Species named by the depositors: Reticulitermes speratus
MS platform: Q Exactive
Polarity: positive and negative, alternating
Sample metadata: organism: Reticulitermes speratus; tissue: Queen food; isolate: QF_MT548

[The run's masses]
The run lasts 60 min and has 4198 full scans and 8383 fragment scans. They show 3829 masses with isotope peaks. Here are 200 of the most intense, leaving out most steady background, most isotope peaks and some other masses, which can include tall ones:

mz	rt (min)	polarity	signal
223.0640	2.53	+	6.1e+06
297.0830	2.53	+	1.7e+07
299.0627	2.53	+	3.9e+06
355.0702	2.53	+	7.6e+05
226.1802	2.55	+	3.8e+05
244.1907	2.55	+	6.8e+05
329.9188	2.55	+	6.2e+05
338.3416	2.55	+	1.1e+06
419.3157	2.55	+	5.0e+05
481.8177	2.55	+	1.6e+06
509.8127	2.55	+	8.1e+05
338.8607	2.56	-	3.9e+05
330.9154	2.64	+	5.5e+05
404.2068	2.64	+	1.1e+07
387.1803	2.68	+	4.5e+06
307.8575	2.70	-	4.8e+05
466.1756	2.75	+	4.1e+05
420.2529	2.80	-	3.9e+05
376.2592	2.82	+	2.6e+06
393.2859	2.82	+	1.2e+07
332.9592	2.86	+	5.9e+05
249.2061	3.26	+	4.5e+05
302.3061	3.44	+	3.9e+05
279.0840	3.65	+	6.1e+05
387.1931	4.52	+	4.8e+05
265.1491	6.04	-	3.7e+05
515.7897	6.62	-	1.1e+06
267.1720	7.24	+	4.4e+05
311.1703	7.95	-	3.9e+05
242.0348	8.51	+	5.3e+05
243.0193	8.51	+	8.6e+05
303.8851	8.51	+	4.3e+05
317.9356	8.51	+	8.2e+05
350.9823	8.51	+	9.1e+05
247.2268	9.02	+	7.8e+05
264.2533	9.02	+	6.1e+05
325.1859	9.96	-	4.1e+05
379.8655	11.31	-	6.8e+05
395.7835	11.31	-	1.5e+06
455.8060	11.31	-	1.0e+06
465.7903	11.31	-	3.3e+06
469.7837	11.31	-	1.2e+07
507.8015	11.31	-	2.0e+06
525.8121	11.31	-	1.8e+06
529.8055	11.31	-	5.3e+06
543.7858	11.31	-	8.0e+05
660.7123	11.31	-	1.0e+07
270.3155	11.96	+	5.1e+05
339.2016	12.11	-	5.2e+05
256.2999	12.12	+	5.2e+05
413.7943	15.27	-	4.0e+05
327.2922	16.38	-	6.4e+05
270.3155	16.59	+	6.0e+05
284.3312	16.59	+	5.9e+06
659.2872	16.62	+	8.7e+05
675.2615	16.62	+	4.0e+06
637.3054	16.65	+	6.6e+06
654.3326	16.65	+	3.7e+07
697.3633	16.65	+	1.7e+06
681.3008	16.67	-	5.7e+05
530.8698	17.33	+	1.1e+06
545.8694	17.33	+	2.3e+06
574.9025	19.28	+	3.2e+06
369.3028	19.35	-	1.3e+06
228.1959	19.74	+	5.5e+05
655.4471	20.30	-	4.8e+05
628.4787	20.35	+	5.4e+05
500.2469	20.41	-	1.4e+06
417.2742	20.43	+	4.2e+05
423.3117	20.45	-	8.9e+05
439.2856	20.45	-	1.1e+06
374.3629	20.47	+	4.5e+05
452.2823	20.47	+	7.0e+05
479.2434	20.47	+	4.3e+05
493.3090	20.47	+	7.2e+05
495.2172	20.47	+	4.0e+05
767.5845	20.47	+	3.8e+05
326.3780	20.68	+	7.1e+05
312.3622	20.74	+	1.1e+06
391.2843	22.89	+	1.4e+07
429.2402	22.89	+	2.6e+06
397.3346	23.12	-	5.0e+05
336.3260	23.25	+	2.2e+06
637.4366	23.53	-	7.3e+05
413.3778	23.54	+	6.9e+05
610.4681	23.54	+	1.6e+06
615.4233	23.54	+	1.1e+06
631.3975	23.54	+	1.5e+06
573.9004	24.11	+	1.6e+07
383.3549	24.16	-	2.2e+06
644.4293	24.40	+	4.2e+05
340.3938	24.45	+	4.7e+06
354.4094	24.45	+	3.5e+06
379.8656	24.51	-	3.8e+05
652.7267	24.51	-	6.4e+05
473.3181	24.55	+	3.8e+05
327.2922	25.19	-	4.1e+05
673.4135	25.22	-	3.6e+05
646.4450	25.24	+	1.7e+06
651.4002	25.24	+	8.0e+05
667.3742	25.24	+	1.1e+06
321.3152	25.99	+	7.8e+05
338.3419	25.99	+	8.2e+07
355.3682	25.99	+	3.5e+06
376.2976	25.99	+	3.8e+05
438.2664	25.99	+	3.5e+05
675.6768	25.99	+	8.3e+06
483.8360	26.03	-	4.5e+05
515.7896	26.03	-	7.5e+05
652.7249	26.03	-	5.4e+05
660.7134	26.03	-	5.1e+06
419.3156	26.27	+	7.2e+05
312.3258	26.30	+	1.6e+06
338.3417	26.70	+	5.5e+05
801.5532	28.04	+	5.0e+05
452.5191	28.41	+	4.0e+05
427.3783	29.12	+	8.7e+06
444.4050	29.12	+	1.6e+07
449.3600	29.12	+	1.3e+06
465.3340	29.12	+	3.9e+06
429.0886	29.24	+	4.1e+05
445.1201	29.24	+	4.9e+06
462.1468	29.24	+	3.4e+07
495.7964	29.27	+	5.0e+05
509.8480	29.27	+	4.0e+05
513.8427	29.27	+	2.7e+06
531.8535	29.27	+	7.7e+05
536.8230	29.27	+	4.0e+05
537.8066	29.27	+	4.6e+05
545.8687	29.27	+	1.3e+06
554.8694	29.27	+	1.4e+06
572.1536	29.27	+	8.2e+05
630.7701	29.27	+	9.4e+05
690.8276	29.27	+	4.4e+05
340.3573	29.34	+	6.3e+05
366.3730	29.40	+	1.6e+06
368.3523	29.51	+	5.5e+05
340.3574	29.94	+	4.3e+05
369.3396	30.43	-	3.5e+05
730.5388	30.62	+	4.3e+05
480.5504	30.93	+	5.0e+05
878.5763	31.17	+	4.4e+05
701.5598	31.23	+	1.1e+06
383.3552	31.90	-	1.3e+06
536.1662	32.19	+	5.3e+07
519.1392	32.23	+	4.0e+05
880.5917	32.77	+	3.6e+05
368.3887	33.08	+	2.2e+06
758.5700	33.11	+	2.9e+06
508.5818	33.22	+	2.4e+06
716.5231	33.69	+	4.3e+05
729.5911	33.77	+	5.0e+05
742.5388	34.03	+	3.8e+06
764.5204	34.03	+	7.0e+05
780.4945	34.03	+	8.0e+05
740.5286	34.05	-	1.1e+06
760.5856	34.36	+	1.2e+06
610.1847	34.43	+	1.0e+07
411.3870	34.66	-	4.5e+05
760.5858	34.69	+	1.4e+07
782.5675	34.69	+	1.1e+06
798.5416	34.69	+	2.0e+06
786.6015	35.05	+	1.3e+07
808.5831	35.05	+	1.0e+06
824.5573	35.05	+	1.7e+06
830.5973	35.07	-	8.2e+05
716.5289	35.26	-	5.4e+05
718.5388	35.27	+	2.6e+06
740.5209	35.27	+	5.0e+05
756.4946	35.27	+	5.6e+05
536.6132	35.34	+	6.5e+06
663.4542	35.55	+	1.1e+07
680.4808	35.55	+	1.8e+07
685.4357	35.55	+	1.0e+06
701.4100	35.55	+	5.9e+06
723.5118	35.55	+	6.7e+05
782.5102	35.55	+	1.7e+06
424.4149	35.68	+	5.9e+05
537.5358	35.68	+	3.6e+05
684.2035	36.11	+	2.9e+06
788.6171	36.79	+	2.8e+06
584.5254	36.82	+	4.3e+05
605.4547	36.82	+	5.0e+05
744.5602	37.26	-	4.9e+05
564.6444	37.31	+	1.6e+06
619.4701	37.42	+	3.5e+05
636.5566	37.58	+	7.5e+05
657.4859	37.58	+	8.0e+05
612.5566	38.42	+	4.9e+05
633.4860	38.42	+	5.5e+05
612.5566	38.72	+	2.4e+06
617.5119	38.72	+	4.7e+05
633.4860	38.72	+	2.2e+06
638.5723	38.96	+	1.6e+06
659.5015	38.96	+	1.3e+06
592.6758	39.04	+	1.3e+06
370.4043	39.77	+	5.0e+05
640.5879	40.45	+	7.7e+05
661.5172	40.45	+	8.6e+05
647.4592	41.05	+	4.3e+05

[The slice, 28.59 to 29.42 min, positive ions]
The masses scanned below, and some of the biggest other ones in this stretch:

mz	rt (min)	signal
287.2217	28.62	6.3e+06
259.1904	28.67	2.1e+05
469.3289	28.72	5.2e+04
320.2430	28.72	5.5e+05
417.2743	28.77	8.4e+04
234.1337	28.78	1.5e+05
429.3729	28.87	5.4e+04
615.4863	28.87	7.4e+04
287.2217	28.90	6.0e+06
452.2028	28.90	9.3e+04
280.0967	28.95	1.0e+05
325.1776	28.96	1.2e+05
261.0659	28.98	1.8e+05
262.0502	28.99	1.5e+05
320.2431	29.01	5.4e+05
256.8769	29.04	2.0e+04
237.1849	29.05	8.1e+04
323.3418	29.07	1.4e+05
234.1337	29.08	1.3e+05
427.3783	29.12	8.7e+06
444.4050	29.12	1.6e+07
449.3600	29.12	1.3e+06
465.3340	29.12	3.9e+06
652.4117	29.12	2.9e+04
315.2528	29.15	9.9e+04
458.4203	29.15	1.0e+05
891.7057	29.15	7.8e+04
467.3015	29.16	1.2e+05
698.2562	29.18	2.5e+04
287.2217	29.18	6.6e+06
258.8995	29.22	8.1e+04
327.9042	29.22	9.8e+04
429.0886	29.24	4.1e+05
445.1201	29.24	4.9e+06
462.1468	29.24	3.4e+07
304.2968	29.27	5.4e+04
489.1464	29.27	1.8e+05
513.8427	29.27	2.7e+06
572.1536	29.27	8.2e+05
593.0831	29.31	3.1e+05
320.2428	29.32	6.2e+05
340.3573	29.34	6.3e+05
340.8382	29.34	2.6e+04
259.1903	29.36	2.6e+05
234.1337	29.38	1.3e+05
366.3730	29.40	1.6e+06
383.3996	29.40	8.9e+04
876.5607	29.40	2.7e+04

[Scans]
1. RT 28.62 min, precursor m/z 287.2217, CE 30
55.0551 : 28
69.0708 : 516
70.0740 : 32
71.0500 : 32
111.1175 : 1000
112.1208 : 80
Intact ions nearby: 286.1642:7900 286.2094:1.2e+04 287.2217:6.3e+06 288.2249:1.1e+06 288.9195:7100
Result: [M+H]+ of 2,2,4-Trimethyl-1,3-pentadienol diisobutyrate (C16H30O4); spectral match. CC(C)C(=O)OC(C(C)C)C(C)(C)COC(=O)C(C)C.
Fragment ions:
- 111.1175 = C8H15+
- 71.0500 = C4H7O+ (piece *C(=O)C(C)C)
- 69.0708 = C5H9+
- 55.0551 = C4H7+

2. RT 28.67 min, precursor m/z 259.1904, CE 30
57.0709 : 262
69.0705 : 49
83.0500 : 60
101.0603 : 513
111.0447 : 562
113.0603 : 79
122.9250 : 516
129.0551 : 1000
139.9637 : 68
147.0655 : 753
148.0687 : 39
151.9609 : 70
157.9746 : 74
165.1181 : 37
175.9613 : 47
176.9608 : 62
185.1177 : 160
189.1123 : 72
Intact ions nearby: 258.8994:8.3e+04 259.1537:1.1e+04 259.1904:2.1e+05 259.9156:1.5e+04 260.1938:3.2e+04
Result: C14H27O4+; most likely C14H26O4 as [M+H]+. No structure assigned. Likely class: Fatty Acyls.
Ranked candidates for C14H26O4 [M+H]+:
- Diisobutyl adipate, CC(C)COC(=O)CCCCC(=O)OCC(C)C: 0.49
- dibutyladipate, CCCCOC(=O)CCCCC(=O)OCCCC: 0.13
- none of these: 0.38
Fragment ions:
- 189.1123 = C9H17O4+ (loss of C5H10)
- 185.1177 = C10H17O3+ (loss of C4H10O)
- 147.0655 = C6H11O4+
- 129.0551 = C6H9O3+
- 113.0603 = C6H9O2+
- 111.0447 = C6H7O2+
- 101.0603 = C5H9O2+
- 83.0500 = C5H7O+
- 69.0705 = C5H9+
- 57.0709 = C4H9+

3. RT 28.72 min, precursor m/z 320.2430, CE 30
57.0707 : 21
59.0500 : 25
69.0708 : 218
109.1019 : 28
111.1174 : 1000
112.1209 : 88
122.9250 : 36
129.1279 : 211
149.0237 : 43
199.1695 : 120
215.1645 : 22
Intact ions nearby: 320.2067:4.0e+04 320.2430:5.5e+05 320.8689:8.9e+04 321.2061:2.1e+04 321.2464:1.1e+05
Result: C16H34NO5+; most likely C16H30O5 as [M+NH4]+. No structure assigned.
Fragment ions:
- 199.1695 = C12H23O2+
- 129.1279 = C8H17O+
- 111.1174 = C8H15+
- 69.0708 = C5H9+

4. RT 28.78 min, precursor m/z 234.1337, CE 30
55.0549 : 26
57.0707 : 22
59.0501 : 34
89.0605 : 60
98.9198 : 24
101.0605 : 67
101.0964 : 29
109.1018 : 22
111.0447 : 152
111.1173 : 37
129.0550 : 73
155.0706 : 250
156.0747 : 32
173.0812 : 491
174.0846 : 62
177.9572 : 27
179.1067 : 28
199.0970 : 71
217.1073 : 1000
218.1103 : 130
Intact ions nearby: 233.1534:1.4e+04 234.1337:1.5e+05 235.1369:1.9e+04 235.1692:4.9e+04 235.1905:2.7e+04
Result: The ion is C10H20NO5+.
Fragment ions:
- 217.1073 = C10H17O5+ (loss of NH3)
- 199.0970 = C10H15O4+ (loss of H2O + NH3)
- 173.0812 = C8H13O4+ (loss of C2H7NO)
- 155.0706 = C8H11O3+
- 129.0550 = C6H9O3+
- 111.0447 = C6H7O2+
- 101.0605 = C5H9O2+
- 89.0605 = C4H9O2+

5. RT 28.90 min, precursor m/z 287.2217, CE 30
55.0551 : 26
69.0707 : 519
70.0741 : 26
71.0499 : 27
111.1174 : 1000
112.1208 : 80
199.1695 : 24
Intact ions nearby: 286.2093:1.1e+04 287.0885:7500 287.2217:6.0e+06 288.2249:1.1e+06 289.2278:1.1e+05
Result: 2,2,4-Trimethyl-1,3-pentadienol diisobutyrate, CC(C)C(=O)OCC(C)(C)C(OC(=O)C(C)C)C(C)C; C16H30O4, [M+H]+. No standard was run.
Ranked candidates for C16H30O4 [M+H]+:
- 2,2,4-Trimethyl-1,3-pentadienol diisobutyrate, CC(C)C(=O)OCC(C)(C)C(OC(=O)C(C)C)C(C)C: 0.93
- none of these: 0.07
Fragment ions:
- 111.1174 = C8H15+
- 69.0707 = C5H9+

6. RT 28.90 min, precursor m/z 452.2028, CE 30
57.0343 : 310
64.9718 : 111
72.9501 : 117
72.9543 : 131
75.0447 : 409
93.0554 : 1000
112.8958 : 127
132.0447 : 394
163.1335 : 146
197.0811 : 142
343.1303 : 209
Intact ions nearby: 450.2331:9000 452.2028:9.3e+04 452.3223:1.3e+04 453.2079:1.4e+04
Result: C21H30N3O8+; most likely C21H26N2O8 as [M+NH4]+. No structure assigned. Likely class: Benzene and substituted derivatives.
Ranked candidates for C21H26N2O8 [M+NH4]+:
- O=C(Nc1ccc(Cc2ccc(NC(=O)OCC(O)CO)cc2)cc1)OCC(O)CO (in silico): 0.21
- O=C(Nc1ccc(Cc2ccc(NC(=O)OC(CO)CO)cc2)cc1)OC(CO)CO: 0.06
- none of these: 0.73
Fragment ions:
- 343.1303 = C18H19N2O5+
- 197.0811 = C10H13O4+
- 163.1335 = C8H19O3+
- 132.0447 = C8H6NO+
- 93.0554 = C3H9O3+
- 75.0447 = C3H7O2+
- 57.0343 = C3H5O+

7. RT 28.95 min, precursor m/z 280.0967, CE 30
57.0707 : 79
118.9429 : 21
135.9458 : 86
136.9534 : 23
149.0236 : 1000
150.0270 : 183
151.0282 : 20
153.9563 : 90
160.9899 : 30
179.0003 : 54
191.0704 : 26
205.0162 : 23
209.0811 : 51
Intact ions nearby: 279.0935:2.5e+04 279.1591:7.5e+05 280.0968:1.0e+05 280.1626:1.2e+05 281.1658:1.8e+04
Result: Formula candidates: C17H14NO3+, score 0.62. Top candidate: [M+H]+ of C17H13NO3. The spectrum may be mixed.

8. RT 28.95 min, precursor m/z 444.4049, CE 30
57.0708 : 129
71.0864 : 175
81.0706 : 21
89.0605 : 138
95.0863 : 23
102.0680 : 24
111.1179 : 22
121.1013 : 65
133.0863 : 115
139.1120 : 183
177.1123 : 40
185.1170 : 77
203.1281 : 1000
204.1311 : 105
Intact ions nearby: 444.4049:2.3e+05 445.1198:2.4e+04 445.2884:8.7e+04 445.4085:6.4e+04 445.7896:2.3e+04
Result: C26H54NO4+; most likely C26H50O4 as [M+NH4]+. No structure assigned. Likely class: Fatty Acyls.
Ranked candidates for C26H50O4 [M+NH4]+:
- Dioctyl sebacate, CCCCCCCCOC(=O)CCCCCCCCC(=O)OCCCCCCCC: 0.25
- bis (2ethylhexyl) sebacate, CCCCC(CC)COC(=O)CCCCCCCCC(=O)OCC(CC)CCCC: 0.11
- bis(6-methylheptyl) decanedioate, CC(C)CCCCCOC(=O)CCCCCCCCC(=O)OCCCCCC(C)C: 0.07
- none of these: 0.57
Fragment ions:
- 203.1281 = C10H19O4+
- 185.1170 = C10H17O3+
- 139.1120 = C9H15O+
- 121.1013 = C9H13+
- 71.0864 = C5H11+
- 57.0708 = C4H9+

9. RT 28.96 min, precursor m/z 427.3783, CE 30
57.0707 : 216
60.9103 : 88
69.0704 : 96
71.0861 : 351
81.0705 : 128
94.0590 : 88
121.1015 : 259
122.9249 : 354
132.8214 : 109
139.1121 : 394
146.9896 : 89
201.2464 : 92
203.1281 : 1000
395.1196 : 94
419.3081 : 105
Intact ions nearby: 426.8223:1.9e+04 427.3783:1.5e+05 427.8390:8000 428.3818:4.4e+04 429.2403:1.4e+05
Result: Appears at about the same time as scan 8, and together they fit one molecule, C26H50O4, as [M+NH4]+ there and [M+H]+ here. So this ion is probably C26H51O4+.
Fragment ions:
- 203.1281 = C10H19O4+
- 139.1121 = C9H15O+
- 121.1015 = C9H13+
- 81.0705 = C6H9+
- 71.0861 = C5H11+
- 69.0704 = C5H9+
- 57.0707 = C4H9+

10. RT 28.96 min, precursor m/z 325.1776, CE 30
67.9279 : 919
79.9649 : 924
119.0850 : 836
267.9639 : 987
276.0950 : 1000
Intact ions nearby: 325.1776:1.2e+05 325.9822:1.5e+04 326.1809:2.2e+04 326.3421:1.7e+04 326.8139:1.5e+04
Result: The ion is C16H30KO4+. Another ion of the same compound would help confirm this. Some main peaks are unassigned, so the spectrum may be mixed.

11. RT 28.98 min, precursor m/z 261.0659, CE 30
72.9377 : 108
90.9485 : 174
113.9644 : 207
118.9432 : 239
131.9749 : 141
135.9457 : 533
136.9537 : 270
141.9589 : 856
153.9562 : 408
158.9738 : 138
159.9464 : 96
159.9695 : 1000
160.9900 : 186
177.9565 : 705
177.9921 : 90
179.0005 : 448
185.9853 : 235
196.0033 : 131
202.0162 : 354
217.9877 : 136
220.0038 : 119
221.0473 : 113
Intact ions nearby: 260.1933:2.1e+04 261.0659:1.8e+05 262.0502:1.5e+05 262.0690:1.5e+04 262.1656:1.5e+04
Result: Probably not a sample metabolite as such: iron adduct ion, FeC9H19NO4+.

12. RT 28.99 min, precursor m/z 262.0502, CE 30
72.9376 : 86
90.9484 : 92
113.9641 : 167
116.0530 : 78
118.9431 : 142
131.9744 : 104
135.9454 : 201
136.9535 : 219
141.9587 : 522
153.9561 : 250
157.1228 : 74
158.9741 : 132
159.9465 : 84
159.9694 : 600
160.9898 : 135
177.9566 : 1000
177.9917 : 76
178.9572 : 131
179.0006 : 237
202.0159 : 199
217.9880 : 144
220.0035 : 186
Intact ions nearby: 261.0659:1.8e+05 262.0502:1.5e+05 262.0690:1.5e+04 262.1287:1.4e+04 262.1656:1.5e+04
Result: Reads as inorganic or metal-containing ion.

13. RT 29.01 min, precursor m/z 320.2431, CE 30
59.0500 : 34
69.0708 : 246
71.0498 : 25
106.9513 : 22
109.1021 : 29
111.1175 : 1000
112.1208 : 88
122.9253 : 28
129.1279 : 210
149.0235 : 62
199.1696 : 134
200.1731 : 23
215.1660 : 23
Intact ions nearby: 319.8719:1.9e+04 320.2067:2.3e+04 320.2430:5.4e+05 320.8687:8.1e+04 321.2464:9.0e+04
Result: C16H34NO5+; most likely C16H30O5 as [M+NH4]+. No structure assigned.
Fragment ions:
- 199.1696 = C12H23O2+
- 129.1279 = C8H17O+
- 111.1175 = C8H15+
- 69.0708 = C5H9+

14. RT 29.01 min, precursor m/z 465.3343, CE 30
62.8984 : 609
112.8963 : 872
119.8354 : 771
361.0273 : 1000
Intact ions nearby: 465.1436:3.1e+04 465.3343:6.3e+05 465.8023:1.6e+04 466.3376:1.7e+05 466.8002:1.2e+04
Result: Appears at about the same time as scan 8, and together they fit one molecule, C26H50O4, as [M+NH4]+ there and [M+K]+ here. So this ion is probably C26H50KO4+.

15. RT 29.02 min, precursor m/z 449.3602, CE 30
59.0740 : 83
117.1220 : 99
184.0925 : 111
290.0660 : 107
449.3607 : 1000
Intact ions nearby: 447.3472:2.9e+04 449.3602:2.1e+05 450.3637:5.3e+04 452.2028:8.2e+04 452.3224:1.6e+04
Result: Comes out with scan 8, and together they fit one molecule, C26H50O4, as [M+NH4]+ there and [M+Na]+ here. The ion is then C26H50NaO4+.

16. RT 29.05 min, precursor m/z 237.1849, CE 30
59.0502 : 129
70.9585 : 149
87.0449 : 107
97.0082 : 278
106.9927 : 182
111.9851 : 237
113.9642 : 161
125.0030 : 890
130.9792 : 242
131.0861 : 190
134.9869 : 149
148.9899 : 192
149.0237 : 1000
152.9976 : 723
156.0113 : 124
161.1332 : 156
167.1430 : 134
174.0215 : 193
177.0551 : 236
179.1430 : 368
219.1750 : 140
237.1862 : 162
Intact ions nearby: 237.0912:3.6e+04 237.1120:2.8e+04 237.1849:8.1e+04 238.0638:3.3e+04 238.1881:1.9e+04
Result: Best ion formula, uncertain: C15H25O2+. The call may need more than this one scan. Some main peaks are unassigned, so the spectrum may be mixed. The spectrum may be mixed.

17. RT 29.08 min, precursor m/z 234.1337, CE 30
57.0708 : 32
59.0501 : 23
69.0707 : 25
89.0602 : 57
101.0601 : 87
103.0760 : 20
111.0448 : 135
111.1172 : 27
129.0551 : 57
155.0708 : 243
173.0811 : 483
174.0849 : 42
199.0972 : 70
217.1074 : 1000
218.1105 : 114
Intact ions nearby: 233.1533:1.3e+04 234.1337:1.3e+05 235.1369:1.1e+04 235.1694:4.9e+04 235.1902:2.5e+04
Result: The ion is C10H20NO5+.
Fragment ions:
- 217.1074 = C10H17O5+ (loss of NH3)
- 199.0972 = C10H15O4+ (loss of H2O + NH3)
- 173.0811 = C8H13O4+ (loss of C2H7NO)
- 155.0708 = C8H11O3+
- 129.0551 = C6H9O3+
- 111.0448 = C6H7O2+
- 101.0601 = C5H9O2+
- 89.0602 = C4H9O2+

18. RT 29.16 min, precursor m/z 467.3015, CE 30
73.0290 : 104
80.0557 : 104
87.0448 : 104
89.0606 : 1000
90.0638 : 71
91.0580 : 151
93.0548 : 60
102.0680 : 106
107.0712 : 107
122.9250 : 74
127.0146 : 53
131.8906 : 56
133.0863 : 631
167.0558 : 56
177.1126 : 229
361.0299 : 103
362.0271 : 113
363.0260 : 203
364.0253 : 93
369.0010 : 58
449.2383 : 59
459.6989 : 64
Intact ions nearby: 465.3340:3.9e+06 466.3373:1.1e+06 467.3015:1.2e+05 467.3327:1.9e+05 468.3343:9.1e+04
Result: Not annotated. The spectrum may be mixed.

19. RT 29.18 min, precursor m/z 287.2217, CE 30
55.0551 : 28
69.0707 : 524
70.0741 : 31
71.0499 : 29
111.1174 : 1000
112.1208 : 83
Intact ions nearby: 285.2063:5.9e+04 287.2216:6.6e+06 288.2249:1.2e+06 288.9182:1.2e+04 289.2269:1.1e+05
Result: 2,2,4-Trimethyl-1,3-pentadienol diisobutyrate, CC(C)C(=O)OCC(C)(C)C(OC(=O)C(C)C)C(C)C; C16H30O4, [M+H]+. No standard was run.
Ranked candidates for C16H30O4 [M+H]+:
- 2,2,4-Trimethyl-1,3-pentadienol diisobutyrate, CC(C)C(=O)OCC(C)(C)C(OC(=O)C(C)C)C(C)C: 0.93
- none of these: 0.07
Fragment ions:
- 111.1174 = C8H15+
- 69.0707 = C5H9+

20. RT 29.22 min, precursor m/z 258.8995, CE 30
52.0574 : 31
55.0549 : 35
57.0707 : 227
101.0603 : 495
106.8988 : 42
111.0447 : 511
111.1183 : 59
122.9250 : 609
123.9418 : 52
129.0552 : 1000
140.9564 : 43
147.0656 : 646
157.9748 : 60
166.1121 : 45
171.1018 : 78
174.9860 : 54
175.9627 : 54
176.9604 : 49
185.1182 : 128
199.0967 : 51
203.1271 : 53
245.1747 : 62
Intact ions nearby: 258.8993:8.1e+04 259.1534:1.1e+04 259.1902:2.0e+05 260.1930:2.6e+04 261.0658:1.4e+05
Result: Not annotated. The spectrum may be mixed.

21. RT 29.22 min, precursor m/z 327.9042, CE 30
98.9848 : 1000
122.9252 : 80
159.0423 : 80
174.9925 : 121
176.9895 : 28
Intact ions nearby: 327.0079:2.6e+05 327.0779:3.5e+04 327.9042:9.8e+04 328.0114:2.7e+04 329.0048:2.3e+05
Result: Reads as inorganic or metal-containing ion.

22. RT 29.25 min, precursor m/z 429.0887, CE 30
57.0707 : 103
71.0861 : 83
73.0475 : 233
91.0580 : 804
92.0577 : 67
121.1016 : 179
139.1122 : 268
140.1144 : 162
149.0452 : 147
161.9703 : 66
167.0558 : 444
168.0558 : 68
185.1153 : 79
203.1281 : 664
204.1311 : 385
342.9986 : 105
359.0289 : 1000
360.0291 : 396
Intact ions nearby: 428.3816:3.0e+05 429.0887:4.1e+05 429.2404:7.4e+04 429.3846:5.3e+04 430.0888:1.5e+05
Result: Not annotated. The spectrum may be mixed.

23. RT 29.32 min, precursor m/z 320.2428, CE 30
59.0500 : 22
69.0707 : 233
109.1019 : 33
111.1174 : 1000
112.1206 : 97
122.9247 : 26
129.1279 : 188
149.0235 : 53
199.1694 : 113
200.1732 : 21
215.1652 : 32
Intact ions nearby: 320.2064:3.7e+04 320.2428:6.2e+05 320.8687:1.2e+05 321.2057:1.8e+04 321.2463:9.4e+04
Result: C16H34NO5+; most likely C16H30O5 as [M+NH4]+. No structure assigned.
Fragment ions:
- 199.1694 = C12H23O2+
- 129.1279 = C8H17O+
- 111.1174 = C8H15+
- 69.0707 = C5H9+

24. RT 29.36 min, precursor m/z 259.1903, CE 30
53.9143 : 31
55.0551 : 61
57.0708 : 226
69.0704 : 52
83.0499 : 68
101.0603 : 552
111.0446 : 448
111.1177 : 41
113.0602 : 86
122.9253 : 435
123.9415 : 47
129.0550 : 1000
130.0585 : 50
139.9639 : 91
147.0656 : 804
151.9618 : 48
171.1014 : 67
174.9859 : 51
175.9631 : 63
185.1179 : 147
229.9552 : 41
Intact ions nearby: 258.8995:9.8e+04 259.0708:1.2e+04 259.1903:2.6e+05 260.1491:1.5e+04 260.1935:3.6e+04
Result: C14H27O4+; most likely C14H26O4 as [M+H]+. No structure assigned.
Ranked candidates for C14H26O4 [M+H]+:
- Diisobutyl adipate, CC(C)COC(=O)CCCCC(=O)OCC(C)C: 0.49
- dibutyladipate, CCCCOC(=O)CCCCC(=O)OCCCC: 0.13
- none of these: 0.38
Fragment ions:
- 185.1179 = C10H17O3+ (loss of C4H10O)
- 171.1014 = C9H15O3+ (loss of C5H12O)
- 147.0656 = C6H11O4+
- 129.0550 = C6H9O3+
- 113.0602 = C6H9O2+
- 111.1177 = C8H15+
- 111.0446 = C6H7O2+
- 101.0603 = C5H9O2+
- 83.0499 = C5H7O+
- 69.0704 = C5H9+
- 57.0708 = C4H9+
- 55.0551 = C4H7+

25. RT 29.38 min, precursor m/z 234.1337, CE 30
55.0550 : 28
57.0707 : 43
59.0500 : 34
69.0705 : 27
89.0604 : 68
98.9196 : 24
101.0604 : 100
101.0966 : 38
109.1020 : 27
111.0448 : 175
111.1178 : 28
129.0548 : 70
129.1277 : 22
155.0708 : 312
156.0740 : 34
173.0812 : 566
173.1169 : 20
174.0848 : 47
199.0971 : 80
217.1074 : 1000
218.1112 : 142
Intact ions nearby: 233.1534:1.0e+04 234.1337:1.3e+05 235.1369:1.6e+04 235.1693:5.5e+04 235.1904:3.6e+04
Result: The ion is C10H20NO5+.
Fragment ions:
- 217.1074 = C10H17O5+ (loss of NH3)
- 199.0971 = C10H15O4+ (loss of H2O + NH3)
- 173.0812 = C8H13O4+ (loss of C2H7NO)
- 155.0708 = C8H11O3+
- 129.0548 = C6H9O3+
- 111.0448 = C6H7O2+
- 101.0604 = C5H9O2+
- 89.0604 = C4H9O2+
- 57.0707 = C4H9+

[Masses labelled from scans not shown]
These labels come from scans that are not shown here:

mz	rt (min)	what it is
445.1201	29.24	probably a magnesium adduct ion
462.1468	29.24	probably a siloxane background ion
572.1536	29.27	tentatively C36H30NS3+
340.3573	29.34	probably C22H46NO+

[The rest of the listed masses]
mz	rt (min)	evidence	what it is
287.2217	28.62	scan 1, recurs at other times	putatively 2,2,4-Trimethyl-1,3-pentadienol diisobutyrate, C16H30O4 [M+H]+, usually a lab contaminant (perhaps background, or a peak's tail)
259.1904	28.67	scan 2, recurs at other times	probably C14H26O4 [M+H]+ (perhaps background, or a peak's tail)
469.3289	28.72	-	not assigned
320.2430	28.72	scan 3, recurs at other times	probably C16H30O5 [M+NH4]+ (perhaps background, or a peak's tail)
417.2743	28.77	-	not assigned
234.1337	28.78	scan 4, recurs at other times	C10H20NO5+ (perhaps background, or a peak's tail)
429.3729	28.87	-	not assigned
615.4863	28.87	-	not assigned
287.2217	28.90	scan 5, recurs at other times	2,2,4-Trimethyl-1,3-pentadienol diisobutyrate, C16H30O4 [M+H]+, usually a lab contaminant (perhaps background, or a peak's tail)
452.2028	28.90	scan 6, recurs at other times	probably C21H26N2O8 [M+NH4]+ (perhaps background, or a peak's tail)
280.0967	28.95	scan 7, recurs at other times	not assigned (perhaps background, or a peak's tail)
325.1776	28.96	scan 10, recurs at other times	probably C16H30KO4+ (the spectrum may be mixed) (perhaps background, or a peak's tail)
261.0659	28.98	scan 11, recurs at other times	probably an iron adduct ion (perhaps background, or a peak's tail)
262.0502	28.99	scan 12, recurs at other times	probably an inorganic or metal-containing ion (perhaps background, or a peak's tail)
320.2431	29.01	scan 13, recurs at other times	probably C16H30O5 [M+NH4]+ (perhaps background, or a peak's tail)
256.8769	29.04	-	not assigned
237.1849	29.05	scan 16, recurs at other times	tentatively C15H25O2+ (the spectrum may be mixed) (perhaps background, or a peak's tail)
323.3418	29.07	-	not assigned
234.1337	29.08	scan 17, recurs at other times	C10H20NO5+ (perhaps background, or a peak's tail)
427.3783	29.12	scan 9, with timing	probably [M+H]+ of the molecule that gives 444.4050 (C26H50O4)
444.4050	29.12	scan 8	probably C26H50O4 [M+NH4]+
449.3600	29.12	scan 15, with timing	probably [M+Na]+ of the molecule that gives 444.4050 (C26H50O4)
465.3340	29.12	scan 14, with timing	probably [M+K]+ of the molecule that gives 444.4050 (C26H50O4)
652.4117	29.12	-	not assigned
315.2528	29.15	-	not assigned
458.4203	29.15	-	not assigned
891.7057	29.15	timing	probably [2M+K]+ of the molecule that gives 444.4050 (C26H50O4)
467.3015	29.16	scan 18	not assigned
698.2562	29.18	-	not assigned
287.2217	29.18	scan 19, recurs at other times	2,2,4-Trimethyl-1,3-pentadienol diisobutyrate, C16H30O4 [M+H]+, usually a lab contaminant (perhaps background, or a peak's tail)
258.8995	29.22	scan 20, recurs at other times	not assigned (perhaps background, or a peak's tail)
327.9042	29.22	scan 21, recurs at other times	probably an inorganic or metal-containing ion (perhaps background, or a peak's tail)
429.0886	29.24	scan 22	not assigned
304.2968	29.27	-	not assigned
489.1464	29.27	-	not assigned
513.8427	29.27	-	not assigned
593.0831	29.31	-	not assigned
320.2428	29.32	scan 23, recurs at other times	probably C16H30O5 [M+NH4]+ (perhaps background, or a peak's tail)
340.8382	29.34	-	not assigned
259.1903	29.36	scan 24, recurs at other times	probably C14H26O4 [M+H]+ (perhaps background, or a peak's tail)
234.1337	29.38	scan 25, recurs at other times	C10H20NO5+ (perhaps background, or a peak's tail)
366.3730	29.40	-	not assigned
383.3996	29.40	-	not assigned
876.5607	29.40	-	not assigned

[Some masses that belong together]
- At 29.12 min, 5 masses probably come from one molecule, C26H50O4: 444.4050 [M+NH4]+, 427.3783 [M+H]+, 449.3600 [M+Na]+, 465.3340 [M+K]+ and 891.7057 [2M+K]+.